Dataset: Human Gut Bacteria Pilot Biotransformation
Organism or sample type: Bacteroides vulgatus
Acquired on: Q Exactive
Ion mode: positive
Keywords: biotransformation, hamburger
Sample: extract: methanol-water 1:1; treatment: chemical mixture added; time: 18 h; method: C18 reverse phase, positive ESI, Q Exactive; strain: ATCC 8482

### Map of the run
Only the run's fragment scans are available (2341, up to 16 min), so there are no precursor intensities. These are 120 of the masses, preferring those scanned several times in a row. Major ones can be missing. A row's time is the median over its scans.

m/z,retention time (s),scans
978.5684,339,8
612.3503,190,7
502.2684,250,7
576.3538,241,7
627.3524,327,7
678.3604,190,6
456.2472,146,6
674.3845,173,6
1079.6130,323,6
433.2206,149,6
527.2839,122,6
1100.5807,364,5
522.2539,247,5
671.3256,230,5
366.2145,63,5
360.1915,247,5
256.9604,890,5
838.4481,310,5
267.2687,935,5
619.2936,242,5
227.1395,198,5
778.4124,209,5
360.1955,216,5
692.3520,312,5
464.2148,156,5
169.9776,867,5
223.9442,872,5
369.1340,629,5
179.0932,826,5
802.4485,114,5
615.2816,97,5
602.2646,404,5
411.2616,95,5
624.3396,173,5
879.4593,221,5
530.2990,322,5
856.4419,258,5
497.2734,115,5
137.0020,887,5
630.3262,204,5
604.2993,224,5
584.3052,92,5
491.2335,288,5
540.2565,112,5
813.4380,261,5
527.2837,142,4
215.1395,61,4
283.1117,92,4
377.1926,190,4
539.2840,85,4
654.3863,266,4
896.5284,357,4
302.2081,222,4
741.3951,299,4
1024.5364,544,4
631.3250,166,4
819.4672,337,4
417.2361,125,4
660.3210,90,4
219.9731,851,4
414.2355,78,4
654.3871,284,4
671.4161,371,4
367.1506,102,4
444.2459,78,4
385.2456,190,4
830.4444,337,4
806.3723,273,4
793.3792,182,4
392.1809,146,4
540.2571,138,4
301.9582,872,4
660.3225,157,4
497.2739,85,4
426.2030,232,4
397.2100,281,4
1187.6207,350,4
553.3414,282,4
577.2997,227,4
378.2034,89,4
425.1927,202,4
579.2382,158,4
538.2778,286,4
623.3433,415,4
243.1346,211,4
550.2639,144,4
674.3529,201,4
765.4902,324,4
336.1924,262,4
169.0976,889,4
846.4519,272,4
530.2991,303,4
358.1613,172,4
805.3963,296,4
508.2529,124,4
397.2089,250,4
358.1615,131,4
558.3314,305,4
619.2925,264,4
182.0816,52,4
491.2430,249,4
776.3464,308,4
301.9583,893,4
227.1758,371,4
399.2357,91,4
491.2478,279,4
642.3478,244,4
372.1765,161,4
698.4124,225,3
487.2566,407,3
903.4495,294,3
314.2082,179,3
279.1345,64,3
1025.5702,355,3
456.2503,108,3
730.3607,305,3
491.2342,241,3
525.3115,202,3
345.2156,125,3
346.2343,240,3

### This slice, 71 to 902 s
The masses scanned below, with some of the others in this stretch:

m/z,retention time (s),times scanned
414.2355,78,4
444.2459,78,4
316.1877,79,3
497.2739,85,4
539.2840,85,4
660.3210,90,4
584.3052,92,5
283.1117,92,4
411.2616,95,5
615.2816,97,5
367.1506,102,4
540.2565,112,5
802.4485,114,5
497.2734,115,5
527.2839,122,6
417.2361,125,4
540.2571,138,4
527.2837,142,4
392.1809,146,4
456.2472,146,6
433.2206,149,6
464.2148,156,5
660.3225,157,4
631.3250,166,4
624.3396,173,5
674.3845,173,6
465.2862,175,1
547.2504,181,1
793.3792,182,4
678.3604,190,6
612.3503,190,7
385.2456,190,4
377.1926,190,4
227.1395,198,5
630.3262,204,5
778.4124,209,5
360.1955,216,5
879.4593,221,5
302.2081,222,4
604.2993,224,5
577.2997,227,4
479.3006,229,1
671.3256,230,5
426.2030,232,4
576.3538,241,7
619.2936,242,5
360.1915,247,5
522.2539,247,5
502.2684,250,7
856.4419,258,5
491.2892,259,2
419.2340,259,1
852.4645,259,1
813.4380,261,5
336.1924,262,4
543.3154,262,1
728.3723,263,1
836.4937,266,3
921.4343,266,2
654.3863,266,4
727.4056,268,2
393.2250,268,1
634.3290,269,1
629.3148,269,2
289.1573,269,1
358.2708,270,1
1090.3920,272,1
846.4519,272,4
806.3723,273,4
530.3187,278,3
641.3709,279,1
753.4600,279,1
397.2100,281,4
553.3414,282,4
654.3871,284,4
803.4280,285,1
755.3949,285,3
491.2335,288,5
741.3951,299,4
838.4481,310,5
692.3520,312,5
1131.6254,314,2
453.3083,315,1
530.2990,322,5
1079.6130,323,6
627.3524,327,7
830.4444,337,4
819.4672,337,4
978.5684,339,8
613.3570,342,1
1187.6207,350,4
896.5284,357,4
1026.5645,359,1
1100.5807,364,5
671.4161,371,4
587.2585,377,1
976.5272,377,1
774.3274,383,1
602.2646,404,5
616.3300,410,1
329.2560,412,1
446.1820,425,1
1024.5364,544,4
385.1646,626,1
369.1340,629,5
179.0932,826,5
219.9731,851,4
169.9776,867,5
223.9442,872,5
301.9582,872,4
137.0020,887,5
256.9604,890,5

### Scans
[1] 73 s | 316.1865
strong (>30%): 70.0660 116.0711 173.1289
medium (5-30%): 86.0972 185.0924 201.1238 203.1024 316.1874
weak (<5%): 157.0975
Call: [M+H]+ of C14H25N3O5; a weak lead is Ser-Leu-Pro, CC(C)CC(NC(=O)C(N)CO)C(=O)N1CCCC1C(=O)O or something close to it. Class: Carboxylic acids and derivatives.
Peak formulas, by exact mass:
- m/z 70.0660 C4H8N+
- m/z 86.0972 C5H12N+
- m/z 116.0711 C5H10NO2+
- m/z 157.0975 C7H13N2O2+ loss of C7H13NO3
- m/z 173.1289 C8H17N2O2+ loss of C6H9NO3
- m/z 185.0924 C8H13N2O3+ loss of C6H13NO2
- m/z 201.1238 C9H17N2O3+ loss of C5H9NO2
- m/z 203.1024 C8H15N2O4+ loss of C6H11NO
- m/z 316.1874 precursor
Structure candidates for C14H25N3O5 [M+H]+, most likely first:
- Ser-Leu-Pro, CC(C)CC(NC(=O)C(N)CO)C(=O)N1CCCC1C(=O)O, p=0.08
- Ser-Ile-Pro, CCC(C)C(NC(=O)C(N)CO)C(=O)N1CCCC1C(=O)O, p=0.04
- something else, p=0.88

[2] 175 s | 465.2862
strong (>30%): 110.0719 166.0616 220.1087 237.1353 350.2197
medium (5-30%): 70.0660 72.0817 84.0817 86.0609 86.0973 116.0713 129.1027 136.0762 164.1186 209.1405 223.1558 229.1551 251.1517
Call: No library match. No formula scored well. Small ions: 164.1186 C9H14N3+, 136.0762 C8H10NO+, 129.1027 C6H13N2O+, 116.0713 C5H10NO2+, 110.0719 C5H8N3+, 86.0973 C5H12N+, 86.0609 C4H8NO+.

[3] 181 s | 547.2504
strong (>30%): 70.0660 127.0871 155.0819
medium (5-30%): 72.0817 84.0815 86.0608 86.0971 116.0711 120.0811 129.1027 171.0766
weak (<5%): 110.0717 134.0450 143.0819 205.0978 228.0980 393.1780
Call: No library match. No formula scored well. Small ions: 171.0766 C7H11N2O3+, 155.0819 C7H11N2O2+, 129.1027 C6H13N2O+, 127.0871 C6H11N2O+, 120.0811 C8H10N+, 116.0711 C5H10NO2+, 86.0971 C5H12N+, 86.0608 C4H8NO+, 84.0815 C5H10N+, 70.0660 C4H8N+.

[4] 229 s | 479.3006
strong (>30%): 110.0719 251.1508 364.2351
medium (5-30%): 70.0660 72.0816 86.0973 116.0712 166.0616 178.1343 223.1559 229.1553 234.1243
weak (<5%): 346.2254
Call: Likely formula C23H38N6O5 ([M+H]+, ion C23H39N6O5+). Class: Polypeptides.
Peak formulas, by exact mass:
- m/z 70.0660 C4H8N+
- m/z 72.0816 C4H10N+
- m/z 86.0973 C5H12N+
- m/z 110.0719 C5H8N3+
- m/z 116.0712 C5H10NO2+
- m/z 166.0616 C7H8N3O2+
- m/z 178.1343 C10H16N3+
- m/z 223.1559 C11H19N4O+
- m/z 229.1553 C11H21N2O3+
- m/z 234.1243 C12H16N3O2+
- m/z 251.1508 C12H19N4O2+
- m/z 346.2254 C18H28N5O2+ loss of C5H11NO3
- m/z 364.2351 C18H30N5O3+ loss of C5H9NO2
Structure candidates for C23H38N6O5 [M+H]+, most likely first:
- CC(C)CC(NC(=O)C1CCCN1C(=O)C(CC(C)C)NC(=O)C(N)Cc1cnc[nH]1)C(=O)O (in silico), p=0.11
- something else, p=0.89

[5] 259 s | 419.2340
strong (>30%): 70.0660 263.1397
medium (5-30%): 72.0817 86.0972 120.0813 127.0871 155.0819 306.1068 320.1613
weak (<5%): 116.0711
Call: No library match. No formula scored well. Small ions: 155.0819 C7H11N2O2+, 127.0871 C6H11N2O+, 120.0813 C8H10N+, 86.0972 C5H12N+.

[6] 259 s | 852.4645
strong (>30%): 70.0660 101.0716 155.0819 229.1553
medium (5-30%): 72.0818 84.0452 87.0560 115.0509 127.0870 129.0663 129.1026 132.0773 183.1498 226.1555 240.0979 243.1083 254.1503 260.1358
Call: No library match. No formula scored well. Small ions: 155.0819 C7H11N2O2+, 129.1026 C6H13N2O+, 129.0663 C5H9N2O2+, 127.0870 C6H11N2O+, 115.0509 C4H7N2O2+, 101.0716 C4H9N2O+, 87.0560 C3H7N2O+, 84.0452 C4H6NO+, 70.0660 C4H8N+.

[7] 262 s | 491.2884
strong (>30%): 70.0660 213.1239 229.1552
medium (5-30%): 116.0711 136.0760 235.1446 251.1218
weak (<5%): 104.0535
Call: Likely formula C25H38N4O6 ([M+H]+, ion C25H39N4O6+). This scan alone may not settle the call.
Peak formulas, by exact mass:
- m/z 70.0660 C4H8N+
- m/z 116.0711 C5H10NO2+
- m/z 136.0760 C8H10NO+
- m/z 213.1239 C10H17N2O3+
- m/z 229.1552 C11H21N2O3+
- m/z 235.1446 C13H19N2O2+

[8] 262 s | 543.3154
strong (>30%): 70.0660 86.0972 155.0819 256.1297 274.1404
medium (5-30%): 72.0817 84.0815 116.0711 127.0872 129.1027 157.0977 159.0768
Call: Best ion formula, uncertain: C24H43N6O8+. This scan alone may not settle the call.
Peak formulas, by exact mass:
- m/z 70.0660 C4H8N+
- m/z 72.0817 C4H10N+
- m/z 84.0815 C5H10N+
- m/z 86.0972 C5H12N+
- m/z 116.0711 C5H10NO2+
- m/z 127.0872 C6H11N2O+
- m/z 129.1027 C6H13N2O+
- m/z 155.0819 C7H11N2O2+
- m/z 157.0977 C7H13N2O2+
- m/z 159.0768 C6H11N2O3+
- m/z 256.1297 C11H18N3O4+
- m/z 274.1404 C11H20N3O5+

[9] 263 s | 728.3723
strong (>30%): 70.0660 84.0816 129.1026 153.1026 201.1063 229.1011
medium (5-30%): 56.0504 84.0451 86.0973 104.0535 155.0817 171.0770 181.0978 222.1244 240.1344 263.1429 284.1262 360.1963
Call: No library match. No formula scored well. Small ions: 171.0770 C7H11N2O3+, 155.0817 C7H11N2O2+, 153.1026 C8H13N2O+, 129.1026 C6H13N2O+, 86.0973 C5H12N+, 84.0816 C5H10N+, 84.0451 C4H6NO+, 70.0660 C4H8N+.

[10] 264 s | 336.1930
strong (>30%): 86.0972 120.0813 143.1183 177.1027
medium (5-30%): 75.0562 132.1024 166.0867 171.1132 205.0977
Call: [M+H]+ of C17H25N3O4; a weak lead is Gly-Leu-Phe, CC(C)CC(NC(=O)CN)C(=O)NC(Cc1ccccc1)C(=O)O or something close to it.
Peak formulas, by exact mass:
- m/z 75.0562 C2H7N2O+
- m/z 86.0972 C5H12N+
- m/z 120.0813 C8H10N+
- m/z 132.1024 C6H14NO2+
- m/z 143.1183 C7H15N2O+ loss of C10H11NO3
- m/z 166.0867 C9H12NO2+ loss of C8H14N2O2
- m/z 171.1132 C8H15N2O2+ loss of C9H11NO2
- m/z 177.1027 C10H13N2O+ loss of C7H13NO3
- m/z 205.0977 C11H13N2O2+ loss of C6H13NO2
Structure candidates for C17H25N3O4 [M+H]+, most likely first:
- Gly-Leu-Phe, CC(C)CC(NC(=O)CN)C(=O)NC(Cc1ccccc1)C(=O)O, p=0.29
- Gly-Phe-Leu, CC(C)CC(NC(=O)C(Cc1ccccc1)NC(=O)CN)C(=O)O, p=0.05
- Gly-Phe-Ile, CCC(C)C(NC(=O)C(Cc1ccccc1)NC(=O)CN)C(=O)O, p=0.05
- Gly-Ile-Phe, CCC(C)C(NC(=O)CN)C(=O)NC(Cc1ccccc1)C(=O)O, p=0.05
- something else, p=0.56

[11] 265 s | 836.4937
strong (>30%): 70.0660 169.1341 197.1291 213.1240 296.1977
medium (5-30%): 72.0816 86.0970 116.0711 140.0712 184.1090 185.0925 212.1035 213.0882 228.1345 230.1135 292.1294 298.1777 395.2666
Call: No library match. No formula scored well. Small ions: 169.1341 C9H17N2O+, 140.0712 C7H10NO2+, 116.0711 C5H10NO2+, 86.0970 C5H12N+, 72.0816 C4H10N+.

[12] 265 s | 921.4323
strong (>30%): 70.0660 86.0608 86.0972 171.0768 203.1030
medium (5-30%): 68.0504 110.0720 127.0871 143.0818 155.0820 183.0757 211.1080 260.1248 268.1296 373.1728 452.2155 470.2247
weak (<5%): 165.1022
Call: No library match. No formula scored well. Small ions: 171.0768 C7H11N2O3+, 155.0820 C7H11N2O2+, 143.0818 C6H11N2O2+, 127.0871 C6H11N2O+, 110.0720 C5H8N3+, 86.0972 C5H12N+, 86.0608 C4H8NO+.

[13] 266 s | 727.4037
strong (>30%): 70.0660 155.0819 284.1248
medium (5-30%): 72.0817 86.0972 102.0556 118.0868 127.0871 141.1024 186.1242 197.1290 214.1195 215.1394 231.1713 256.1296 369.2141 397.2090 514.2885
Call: Best ion formula, uncertain: C32H55N8O11+.
Peak formulas, by exact mass:
- m/z 70.0660 C4H8N+
- m/z 72.0817 C4H10N+
- m/z 86.0972 C5H12N+
- m/z 102.0556 C4H8NO2+
- m/z 118.0868 C5H12NO2+
- m/z 127.0871 C6H11N2O+
- m/z 141.1024 C7H13N2O+
- m/z 155.0819 C7H11N2O2+
- m/z 186.1242 C8H16N3O2+
- m/z 197.1290 C10H17N2O2+
- m/z 214.1195 C9H16N3O3+
- m/z 215.1394 C10H19N2O3+
- m/z 231.1713 C11H23N2O3+
- m/z 256.1296 C11H18N3O4+
- m/z 284.1248 C12H18N3O5+
- m/z 514.2885 C23H40N5O8+

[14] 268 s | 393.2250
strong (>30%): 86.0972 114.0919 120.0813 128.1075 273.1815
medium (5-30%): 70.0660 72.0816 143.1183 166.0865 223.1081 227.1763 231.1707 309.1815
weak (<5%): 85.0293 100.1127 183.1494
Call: Likely formula C17H32N2O8 ([M+H]+, ion C17H33N2O8+). Class: Carboxylic acids and derivatives.
Peak formulas, by exact mass:
- m/z 70.0660 C4H8N+
- m/z 72.0816 C4H10N+
- m/z 85.0293 C4H5O2+
- m/z 86.0972 C5H12N+
- m/z 100.1127 C6H14N+
- m/z 114.0919 C6H12NO+
- m/z 120.0813 C8H10N+
- m/z 128.1075 C7H14NO+
- m/z 143.1183 C7H15N2O+
- m/z 166.0865 C9H12NO2+
- m/z 183.1494 C10H19N2O+
- m/z 227.1763 C12H23N2O2+ loss of C5H10O6
- m/z 231.1707 C11H23N2O3+ loss of C6H10O5
- m/z 273.1815 C13H25N2O4+ loss of C4H8O4
- m/z 309.1815 C16H25N2O4+

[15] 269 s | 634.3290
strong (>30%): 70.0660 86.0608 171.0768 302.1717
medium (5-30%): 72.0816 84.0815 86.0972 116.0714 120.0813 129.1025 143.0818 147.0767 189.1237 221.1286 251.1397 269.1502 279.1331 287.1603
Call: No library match. No formula scored well. Small ions: 171.0768 C7H11N2O3+, 147.0767 C5H11N2O3+, 143.0818 C6H11N2O2+, 129.1025 C6H13N2O+, 120.0813 C8H10N+, 116.0714 C5H10NO2+, 86.0972 C5H12N+, 86.0608 C4H8NO+, 84.0815 C5H10N+, 72.0816 C4H10N+, 70.0660 C4H8N+.

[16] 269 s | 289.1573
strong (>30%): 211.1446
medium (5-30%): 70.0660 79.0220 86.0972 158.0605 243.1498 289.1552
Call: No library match. No formula scored well. Small ions: 86.0972 C5H12N+, 70.0660 C4H8N+.

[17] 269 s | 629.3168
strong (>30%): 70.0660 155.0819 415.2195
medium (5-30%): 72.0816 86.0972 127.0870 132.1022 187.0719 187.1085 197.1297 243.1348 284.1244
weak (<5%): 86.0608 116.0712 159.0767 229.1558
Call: Likely formula C27H44N6O11 ([M+H]+, ion C27H45N6O11+).
Peak formulas, by exact mass:
- m/z 70.0660 C4H8N+
- m/z 72.0816 C4H10N+
- m/z 86.0608 C4H8NO+
- m/z 86.0972 C5H12N+
- m/z 116.0712 C5H10NO2+
- m/z 127.0870 C6H11N2O+
- m/z 132.1022 C6H14NO2+
- m/z 155.0819 C7H11N2O2+
- m/z 159.0767 C6H11N2O3+
- m/z 187.0719 C7H11N2O4+
- m/z 187.1085 C8H15N2O3+
- m/z 197.1297 C10H17N2O2+
- m/z 229.1558 C11H21N2O3+
- m/z 243.1348 C11H19N2O4+
- m/z 284.1244 C12H18N3O5+

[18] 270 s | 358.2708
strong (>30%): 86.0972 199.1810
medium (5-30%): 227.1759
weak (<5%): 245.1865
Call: Likely formula C18H35N3O4 ([M+H]+, ion C18H36N3O4+).
Peak formulas, by exact mass:
- m/z 86.0972 C5H12N+
- m/z 199.1810 C11H23N2O+ loss of C7H13NO3
- m/z 227.1759 C12H23N2O2+ loss of C6H13NO2
- m/z 245.1865 C12H25N2O3+ loss of C6H11NO
Structure candidates for C18H35N3O4 [M+H]+, most likely first:
- Leu-leu-leu, CC(C)CC(N)C(=O)NC(CC(C)C)C(=O)NC(CC(C)C)C(=O)O, p=0.15
- Ile-Ile-Ile, CCC(C)C(N)C(=O)NC(C(=O)NC(C(=O)O)C(C)CC)C(C)CC, p=0.04
- something else, p=0.81

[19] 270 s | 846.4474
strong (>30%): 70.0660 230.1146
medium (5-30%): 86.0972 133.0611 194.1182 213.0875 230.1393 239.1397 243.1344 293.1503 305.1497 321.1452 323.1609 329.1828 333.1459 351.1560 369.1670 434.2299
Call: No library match. No formula scored well. Small ions: 86.0972 C5H12N+.

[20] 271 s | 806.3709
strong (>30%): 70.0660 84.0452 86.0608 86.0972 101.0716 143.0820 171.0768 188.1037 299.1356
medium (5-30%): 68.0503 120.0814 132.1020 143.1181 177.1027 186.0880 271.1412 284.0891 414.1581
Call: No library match. No formula scored well. Small ions: 171.0768 C7H11N2O3+, 143.1181 C7H15N2O+, 143.0820 C6H11N2O2+, 132.1020 C6H14NO2+, 120.0814 C8H10N+, 101.0716 C4H9N2O+, 86.0972 C5H12N+, 86.0608 C4H8NO+, 84.0452 C4H6NO+, 70.0660 C4H8N+, 68.0503 C4H6N+.

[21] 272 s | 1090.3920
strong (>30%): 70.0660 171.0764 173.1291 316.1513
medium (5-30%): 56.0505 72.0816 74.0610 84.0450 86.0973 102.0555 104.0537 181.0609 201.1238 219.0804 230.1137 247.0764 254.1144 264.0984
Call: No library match. No formula scored well. Small ions: 173.1291 C8H17N2O2+, 171.0764 C7H11N2O3+, 102.0555 C4H8NO2+, 86.0973 C5H12N+, 84.0450 C4H6NO+, 72.0816 C4H10N+.

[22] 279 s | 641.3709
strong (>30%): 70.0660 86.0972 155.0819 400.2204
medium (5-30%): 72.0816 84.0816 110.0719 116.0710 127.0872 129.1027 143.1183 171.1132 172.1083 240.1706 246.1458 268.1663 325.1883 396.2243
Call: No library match. No formula scored well. Small ions: 172.1083 C7H14N3O2+, 171.1132 C8H15N2O2+, 155.0819 C7H11N2O2+, 143.1183 C7H15N2O+, 129.1027 C6H13N2O+, 127.0872 C6H11N2O+, 116.0710 C5H10NO2+, 110.0719 C5H8N3+, 86.0972 C5H12N+, 84.0816 C5H10N+, 72.0816 C4H10N+.

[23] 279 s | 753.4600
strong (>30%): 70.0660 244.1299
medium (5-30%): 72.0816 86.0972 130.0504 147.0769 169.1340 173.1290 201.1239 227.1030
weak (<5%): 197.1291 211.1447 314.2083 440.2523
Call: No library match. No formula scored well. Small ions: 173.1290 C8H17N2O2+, 169.1340 C9H17N2O+, 147.0769 C5H11N2O3+, 130.0504 C5H8NO3+, 86.0972 C5H12N+, 72.0816 C4H10N+.

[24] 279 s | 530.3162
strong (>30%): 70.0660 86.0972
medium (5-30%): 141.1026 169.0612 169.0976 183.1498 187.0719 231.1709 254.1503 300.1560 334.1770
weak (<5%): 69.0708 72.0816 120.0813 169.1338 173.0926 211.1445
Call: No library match. No formula scored well. Small ions: 169.0976 C8H13N2O2+, 169.0612 C7H9N2O3+, 141.1026 C7H13N2O+, 86.0972 C5H12N+, 70.0660 C4H8N+.

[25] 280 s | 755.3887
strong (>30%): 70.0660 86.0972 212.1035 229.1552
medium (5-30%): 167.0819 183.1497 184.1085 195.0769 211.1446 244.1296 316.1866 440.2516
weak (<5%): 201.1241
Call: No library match. No formula scored well. Small ions: 167.0819 C8H11N2O2+, 86.0972 C5H12N+, 70.0660 C4H8N+.

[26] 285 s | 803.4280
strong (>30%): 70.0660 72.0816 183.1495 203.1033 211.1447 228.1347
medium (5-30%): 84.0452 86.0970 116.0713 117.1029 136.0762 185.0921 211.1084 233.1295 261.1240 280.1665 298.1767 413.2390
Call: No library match. No formula scored well. Small ions: 136.0762 C8H10NO+, 117.1029 C5H13N2O+, 116.0713 C5H10NO2+, 86.0970 C5H12N+, 84.0452 C4H6NO+, 72.0816 C4H10N+, 70.0660 C4H8N+.

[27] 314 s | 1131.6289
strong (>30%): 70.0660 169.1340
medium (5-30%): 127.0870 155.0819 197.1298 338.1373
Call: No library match. No formula scored well. Small ions: 169.1340 C9H17N2O+, 155.0819 C7H11N2O2+, 127.0870 C6H11N2O+.

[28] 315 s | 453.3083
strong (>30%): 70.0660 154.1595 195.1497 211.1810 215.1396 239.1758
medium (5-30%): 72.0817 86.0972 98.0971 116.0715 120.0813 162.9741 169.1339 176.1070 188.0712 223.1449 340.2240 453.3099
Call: Likely formula C23H40N4O5 ([M+H]+, ion C23H41N4O5+).
Peak formulas, by exact mass:
- m/z 70.0660 C4H8N+
- m/z 72.0817 C4H10N+
- m/z 86.0972 C5H12N+
- m/z 98.0971 C6H12N+
- m/z 116.0715 C5H10NO2+
- m/z 120.0813 C8H10N+
- m/z 154.1595 C10H20N+
- m/z 169.1339 C9H17N2O+
- m/z 176.1070 C11H14NO+
- m/z 188.0712 C11H10NO2+
- m/z 195.1497 C11H19N2O+
- m/z 211.1810 C12H23N2O+
- m/z 215.1396 C10H19N2O3+
- m/z 223.1449 C12H19N2O2+
- m/z 239.1758 C13H23N2O2+
- m/z 340.2240 C17H30N3O4+ loss of C6H11NO
- m/z 453.3099 precursor

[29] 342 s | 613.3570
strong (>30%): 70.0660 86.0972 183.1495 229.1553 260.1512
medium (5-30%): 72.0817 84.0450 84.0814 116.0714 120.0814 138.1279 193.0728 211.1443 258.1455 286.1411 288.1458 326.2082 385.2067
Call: Best ion formula, uncertain: C28H49N6O9+. This spectrum alone may not be enough to confirm it.
Peak formulas, by exact mass:
- m/z 70.0660 C4H8N+
- m/z 72.0817 C4H10N+
- m/z 84.0450 C4H6NO+
- m/z 84.0814 C5H10N+
- m/z 86.0972 C5H12N+
- m/z 116.0714 C5H10NO2+
- m/z 120.0814 C8H10N+
- m/z 138.1279 C9H16N+
- m/z 183.1495 C10H19N2O+
- m/z 193.0728 C8H9N4O2+
- m/z 211.1443 C11H19N2O2+
- m/z 229.1553 C11H21N2O3+
- m/z 258.1455 C11H20N3O4+
- m/z 260.1512 C13H18N5O+
- m/z 286.1411 C12H20N3O5+
- m/z 326.2082 C16H28N3O4+

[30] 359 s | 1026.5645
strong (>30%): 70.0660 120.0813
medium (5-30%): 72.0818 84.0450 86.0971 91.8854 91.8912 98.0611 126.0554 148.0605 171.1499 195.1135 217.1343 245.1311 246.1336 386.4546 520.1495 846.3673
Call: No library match. No formula scored well. Small ions: 171.1499 C9H19N2O+, 126.0554 C6H8NO2+, 120.0813 C8H10N+, 86.0971 C5H12N+, 84.0450 C4H6NO+.

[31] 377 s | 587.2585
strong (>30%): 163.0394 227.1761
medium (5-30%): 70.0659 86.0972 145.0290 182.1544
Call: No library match. No formula scored well. Small ions: 86.0972 C5H12N+, 70.0659 C4H8N+.

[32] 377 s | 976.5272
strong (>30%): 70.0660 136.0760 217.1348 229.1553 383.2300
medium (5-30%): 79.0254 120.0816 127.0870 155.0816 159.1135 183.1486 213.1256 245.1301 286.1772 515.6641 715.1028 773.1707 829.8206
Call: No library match. No formula scored well. Small ions: 159.1135 C7H15N2O2+, 136.0760 C8H10NO+, 127.0870 C6H11N2O+, 120.0816 C8H10N+.

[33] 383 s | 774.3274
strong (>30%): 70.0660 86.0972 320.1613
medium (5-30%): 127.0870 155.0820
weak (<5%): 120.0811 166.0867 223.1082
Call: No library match. No formula scored well. Small ions: 155.0820 C7H11N2O2+, 127.0870 C6H11N2O+, 86.0972 C5H12N+.

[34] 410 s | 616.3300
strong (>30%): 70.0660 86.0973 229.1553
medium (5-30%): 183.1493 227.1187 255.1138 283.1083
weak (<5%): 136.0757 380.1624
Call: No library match. No formula scored well. Small ions: 86.0973 C5H12N+, 70.0660 C4H8N+.

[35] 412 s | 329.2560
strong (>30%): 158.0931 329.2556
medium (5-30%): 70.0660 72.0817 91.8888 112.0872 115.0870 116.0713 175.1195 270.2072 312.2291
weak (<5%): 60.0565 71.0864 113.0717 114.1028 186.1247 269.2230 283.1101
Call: [M+H]+ of C16H32N4O3; a weak lead is C10:0 N-Acyl Arginine, CCCCCCCCCC(=O)NC(CCCNC(=N)N)C(=O)O or something close to it. This structure is predicted, not taken from a compound database. Class: Carboxylic acids and derivatives.
Peak formulas, by exact mass:
- m/z 70.0660 C4H8N+
- m/z 71.0864 C5H11+
- m/z 72.0817 C4H10N+
- m/z 112.0872 C5H10N3+
- m/z 113.0717 C5H9N2O+
- m/z 114.1028 C5H12N3+
- m/z 115.0870 C5H11N2O+
- m/z 116.0713 C5H10NO2+
- m/z 158.0931 C6H12N3O2+ loss of C10H21NO
- m/z 175.1195 C6H15N4O2+ loss of C10H18O
- m/z 186.1247 C8H16N3O2+ loss of C8H17NO
- m/z 269.2230 C15H29N2O2+ loss of CH4N2O
- m/z 270.2072 C15H28NO3+ loss of CH5N3
- m/z 312.2291 C16H30N3O3+ loss of NH3
- m/z 329.2556 precursor

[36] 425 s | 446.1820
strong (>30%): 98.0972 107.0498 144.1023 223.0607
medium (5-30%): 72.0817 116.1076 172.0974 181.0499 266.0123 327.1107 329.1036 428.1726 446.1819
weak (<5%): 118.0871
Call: Likely formula C23H27NO8 ([M+H]+, ion C23H28NO8+). Class: Carboxylic acids and derivatives.
Peak formulas, by exact mass:
- m/z 72.0817 C4H10N+
- m/z 98.0972 C6H12N+
- m/z 107.0498 C7H7O+
- m/z 116.1076 C6H14NO+
- m/z 118.0871 C5H12NO2+
- m/z 144.1023 C7H14NO2+
- m/z 172.0974 C8H14NO3+
- m/z 181.0499 C9H9O4+
- m/z 223.0607 C11H11O5+
- m/z 329.1036 C18H17O6+ loss of C5H11NO2
- m/z 428.1726 C23H26NO7+ loss of H2O
- m/z 446.1819 precursor
Structure candidates for C23H27NO8 [M+H]+, most likely first:
- CC(Oc1cc(O)c(C(=O)CCc2ccc(O)cc2)c(O)c1)C(=O)NC(C(=O)O)C(C)C (in silico), p=0.13
- CC(Oc1cc(O)cc(O)c1C(=O)CCc1ccc(O)cc1)C(=O)NC(C(=O)O)C(C)C (in silico), p=0.04
- something else, p=0.83

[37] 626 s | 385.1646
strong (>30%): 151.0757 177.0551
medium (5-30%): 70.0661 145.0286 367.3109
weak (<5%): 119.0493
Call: Likely formula C22H24O6 ([M+H]+, ion C22H25O6+).
Peak formulas, by exact mass:
- m/z 119.0493 C8H7O+
- m/z 145.0286 C9H5O2+
- m/z 151.0757 C9H11O2+
- m/z 177.0551 C10H9O3+

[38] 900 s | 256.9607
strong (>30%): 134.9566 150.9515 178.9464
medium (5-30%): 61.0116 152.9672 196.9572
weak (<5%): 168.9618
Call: Likely inorganic or metal-containing ion.

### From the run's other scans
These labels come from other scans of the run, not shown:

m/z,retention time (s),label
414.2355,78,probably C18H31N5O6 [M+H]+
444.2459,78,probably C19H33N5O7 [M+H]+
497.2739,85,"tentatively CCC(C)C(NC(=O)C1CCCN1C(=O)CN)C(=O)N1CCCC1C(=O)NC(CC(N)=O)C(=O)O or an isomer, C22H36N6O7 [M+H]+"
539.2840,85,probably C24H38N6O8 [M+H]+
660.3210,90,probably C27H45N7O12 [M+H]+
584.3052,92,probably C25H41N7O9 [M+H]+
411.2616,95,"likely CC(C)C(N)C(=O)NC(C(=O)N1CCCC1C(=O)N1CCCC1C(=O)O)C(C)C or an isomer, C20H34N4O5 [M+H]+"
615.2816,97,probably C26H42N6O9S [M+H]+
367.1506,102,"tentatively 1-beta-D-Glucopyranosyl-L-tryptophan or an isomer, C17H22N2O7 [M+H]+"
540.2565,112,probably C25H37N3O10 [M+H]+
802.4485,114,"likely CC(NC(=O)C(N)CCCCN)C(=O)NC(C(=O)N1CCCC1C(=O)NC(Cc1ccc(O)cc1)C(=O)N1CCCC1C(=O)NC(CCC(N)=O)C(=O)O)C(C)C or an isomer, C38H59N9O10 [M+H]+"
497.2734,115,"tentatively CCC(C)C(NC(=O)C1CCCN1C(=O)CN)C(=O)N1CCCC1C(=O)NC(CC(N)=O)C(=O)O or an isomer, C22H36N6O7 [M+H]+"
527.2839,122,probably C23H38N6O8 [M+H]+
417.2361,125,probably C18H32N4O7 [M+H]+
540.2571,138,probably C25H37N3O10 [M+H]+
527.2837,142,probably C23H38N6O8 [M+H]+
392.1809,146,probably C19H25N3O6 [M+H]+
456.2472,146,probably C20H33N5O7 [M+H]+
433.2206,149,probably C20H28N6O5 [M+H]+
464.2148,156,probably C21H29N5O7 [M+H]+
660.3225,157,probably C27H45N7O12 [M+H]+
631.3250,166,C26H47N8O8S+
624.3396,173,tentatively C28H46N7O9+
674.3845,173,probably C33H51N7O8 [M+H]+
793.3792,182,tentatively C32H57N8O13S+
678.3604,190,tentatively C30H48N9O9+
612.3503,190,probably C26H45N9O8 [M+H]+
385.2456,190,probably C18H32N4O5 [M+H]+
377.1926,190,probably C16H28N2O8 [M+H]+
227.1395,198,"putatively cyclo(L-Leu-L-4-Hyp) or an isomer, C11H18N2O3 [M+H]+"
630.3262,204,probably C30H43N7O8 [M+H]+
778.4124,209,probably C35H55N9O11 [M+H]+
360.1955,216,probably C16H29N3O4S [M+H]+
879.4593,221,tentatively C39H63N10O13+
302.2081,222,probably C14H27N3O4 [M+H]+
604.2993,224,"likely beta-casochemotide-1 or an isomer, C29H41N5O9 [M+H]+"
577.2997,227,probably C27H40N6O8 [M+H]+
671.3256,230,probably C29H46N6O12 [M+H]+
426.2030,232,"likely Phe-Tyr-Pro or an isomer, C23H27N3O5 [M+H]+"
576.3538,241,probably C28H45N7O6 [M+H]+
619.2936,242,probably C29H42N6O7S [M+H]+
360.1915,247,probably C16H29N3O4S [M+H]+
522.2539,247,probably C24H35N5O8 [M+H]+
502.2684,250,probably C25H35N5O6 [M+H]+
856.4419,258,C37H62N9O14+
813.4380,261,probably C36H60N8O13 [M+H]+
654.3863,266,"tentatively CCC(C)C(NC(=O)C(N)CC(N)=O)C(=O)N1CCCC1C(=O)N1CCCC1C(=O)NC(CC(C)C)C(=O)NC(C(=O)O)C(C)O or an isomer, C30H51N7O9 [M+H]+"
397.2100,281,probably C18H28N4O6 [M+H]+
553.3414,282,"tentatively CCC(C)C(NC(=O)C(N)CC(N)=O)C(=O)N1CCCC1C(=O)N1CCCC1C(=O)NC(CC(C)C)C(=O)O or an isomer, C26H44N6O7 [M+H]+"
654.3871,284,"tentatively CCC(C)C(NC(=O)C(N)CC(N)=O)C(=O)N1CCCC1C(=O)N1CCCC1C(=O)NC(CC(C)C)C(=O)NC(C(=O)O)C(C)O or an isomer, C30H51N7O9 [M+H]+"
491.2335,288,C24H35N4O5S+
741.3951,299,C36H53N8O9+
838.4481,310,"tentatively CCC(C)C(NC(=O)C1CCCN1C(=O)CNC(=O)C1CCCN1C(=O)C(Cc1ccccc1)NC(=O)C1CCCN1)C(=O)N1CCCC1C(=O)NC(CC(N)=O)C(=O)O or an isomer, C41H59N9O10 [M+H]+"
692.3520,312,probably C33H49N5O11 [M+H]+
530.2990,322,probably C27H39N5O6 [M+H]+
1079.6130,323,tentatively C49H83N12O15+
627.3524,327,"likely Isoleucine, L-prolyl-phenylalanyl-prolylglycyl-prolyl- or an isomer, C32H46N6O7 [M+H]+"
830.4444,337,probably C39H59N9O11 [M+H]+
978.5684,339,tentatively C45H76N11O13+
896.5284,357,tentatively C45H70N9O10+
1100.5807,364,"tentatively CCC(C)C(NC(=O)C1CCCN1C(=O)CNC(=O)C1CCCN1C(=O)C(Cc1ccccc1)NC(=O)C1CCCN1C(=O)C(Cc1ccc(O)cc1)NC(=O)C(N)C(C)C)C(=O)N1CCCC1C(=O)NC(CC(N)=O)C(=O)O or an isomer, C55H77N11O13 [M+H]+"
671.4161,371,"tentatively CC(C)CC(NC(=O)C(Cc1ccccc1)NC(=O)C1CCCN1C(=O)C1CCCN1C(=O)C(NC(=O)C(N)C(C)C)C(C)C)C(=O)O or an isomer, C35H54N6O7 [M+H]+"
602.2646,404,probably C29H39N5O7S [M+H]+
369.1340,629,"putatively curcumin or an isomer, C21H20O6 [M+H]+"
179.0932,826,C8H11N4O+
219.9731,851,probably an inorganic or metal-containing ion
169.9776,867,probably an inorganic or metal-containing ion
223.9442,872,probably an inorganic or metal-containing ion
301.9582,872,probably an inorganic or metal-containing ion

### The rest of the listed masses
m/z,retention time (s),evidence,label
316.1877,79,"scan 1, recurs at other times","tentatively Ser-Leu-Pro or an isomer, C14H25N3O5 [M+H]+ (perhaps background, or a peak's tail)"
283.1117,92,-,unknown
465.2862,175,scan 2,unknown
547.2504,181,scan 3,unknown
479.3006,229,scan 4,probably C23H38N6O5 [M+H]+
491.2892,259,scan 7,probably C25H38N4O6 [M+H]+
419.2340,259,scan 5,unknown
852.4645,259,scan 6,unknown
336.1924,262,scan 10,"tentatively Gly-Leu-Phe or an isomer, C17H25N3O4 [M+H]+"
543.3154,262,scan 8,tentatively C24H43N6O8+
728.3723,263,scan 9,unknown
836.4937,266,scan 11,unknown
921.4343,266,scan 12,unknown
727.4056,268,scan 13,tentatively C32H55N8O11+
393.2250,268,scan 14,probably C17H32N2O8 [M+H]+
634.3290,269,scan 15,unknown
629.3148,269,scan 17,probably C27H44N6O11 [M+H]+
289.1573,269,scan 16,unknown
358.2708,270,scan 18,probably C18H35N3O4 [M+H]+
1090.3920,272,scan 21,unknown
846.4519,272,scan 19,unknown
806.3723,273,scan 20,unknown
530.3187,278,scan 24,unknown
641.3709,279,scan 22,unknown
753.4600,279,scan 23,unknown
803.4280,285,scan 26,unknown
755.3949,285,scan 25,unknown
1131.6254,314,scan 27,unknown
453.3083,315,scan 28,probably C23H40N4O5 [M+H]+
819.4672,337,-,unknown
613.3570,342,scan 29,tentatively C28H49N6O9+
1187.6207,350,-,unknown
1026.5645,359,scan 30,unknown
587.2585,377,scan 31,unknown
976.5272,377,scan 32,unknown
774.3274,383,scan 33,unknown
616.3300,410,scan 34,unknown
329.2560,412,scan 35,"tentatively C10:0 N-Acyl Arginine or an isomer, C16H32N4O3 [M+H]+"
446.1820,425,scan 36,probably C23H27NO8 [M+H]+
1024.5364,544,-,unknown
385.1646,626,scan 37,probably C22H24O6 [M+H]+
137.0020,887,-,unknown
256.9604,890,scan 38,probably an inorganic or metal-containing ion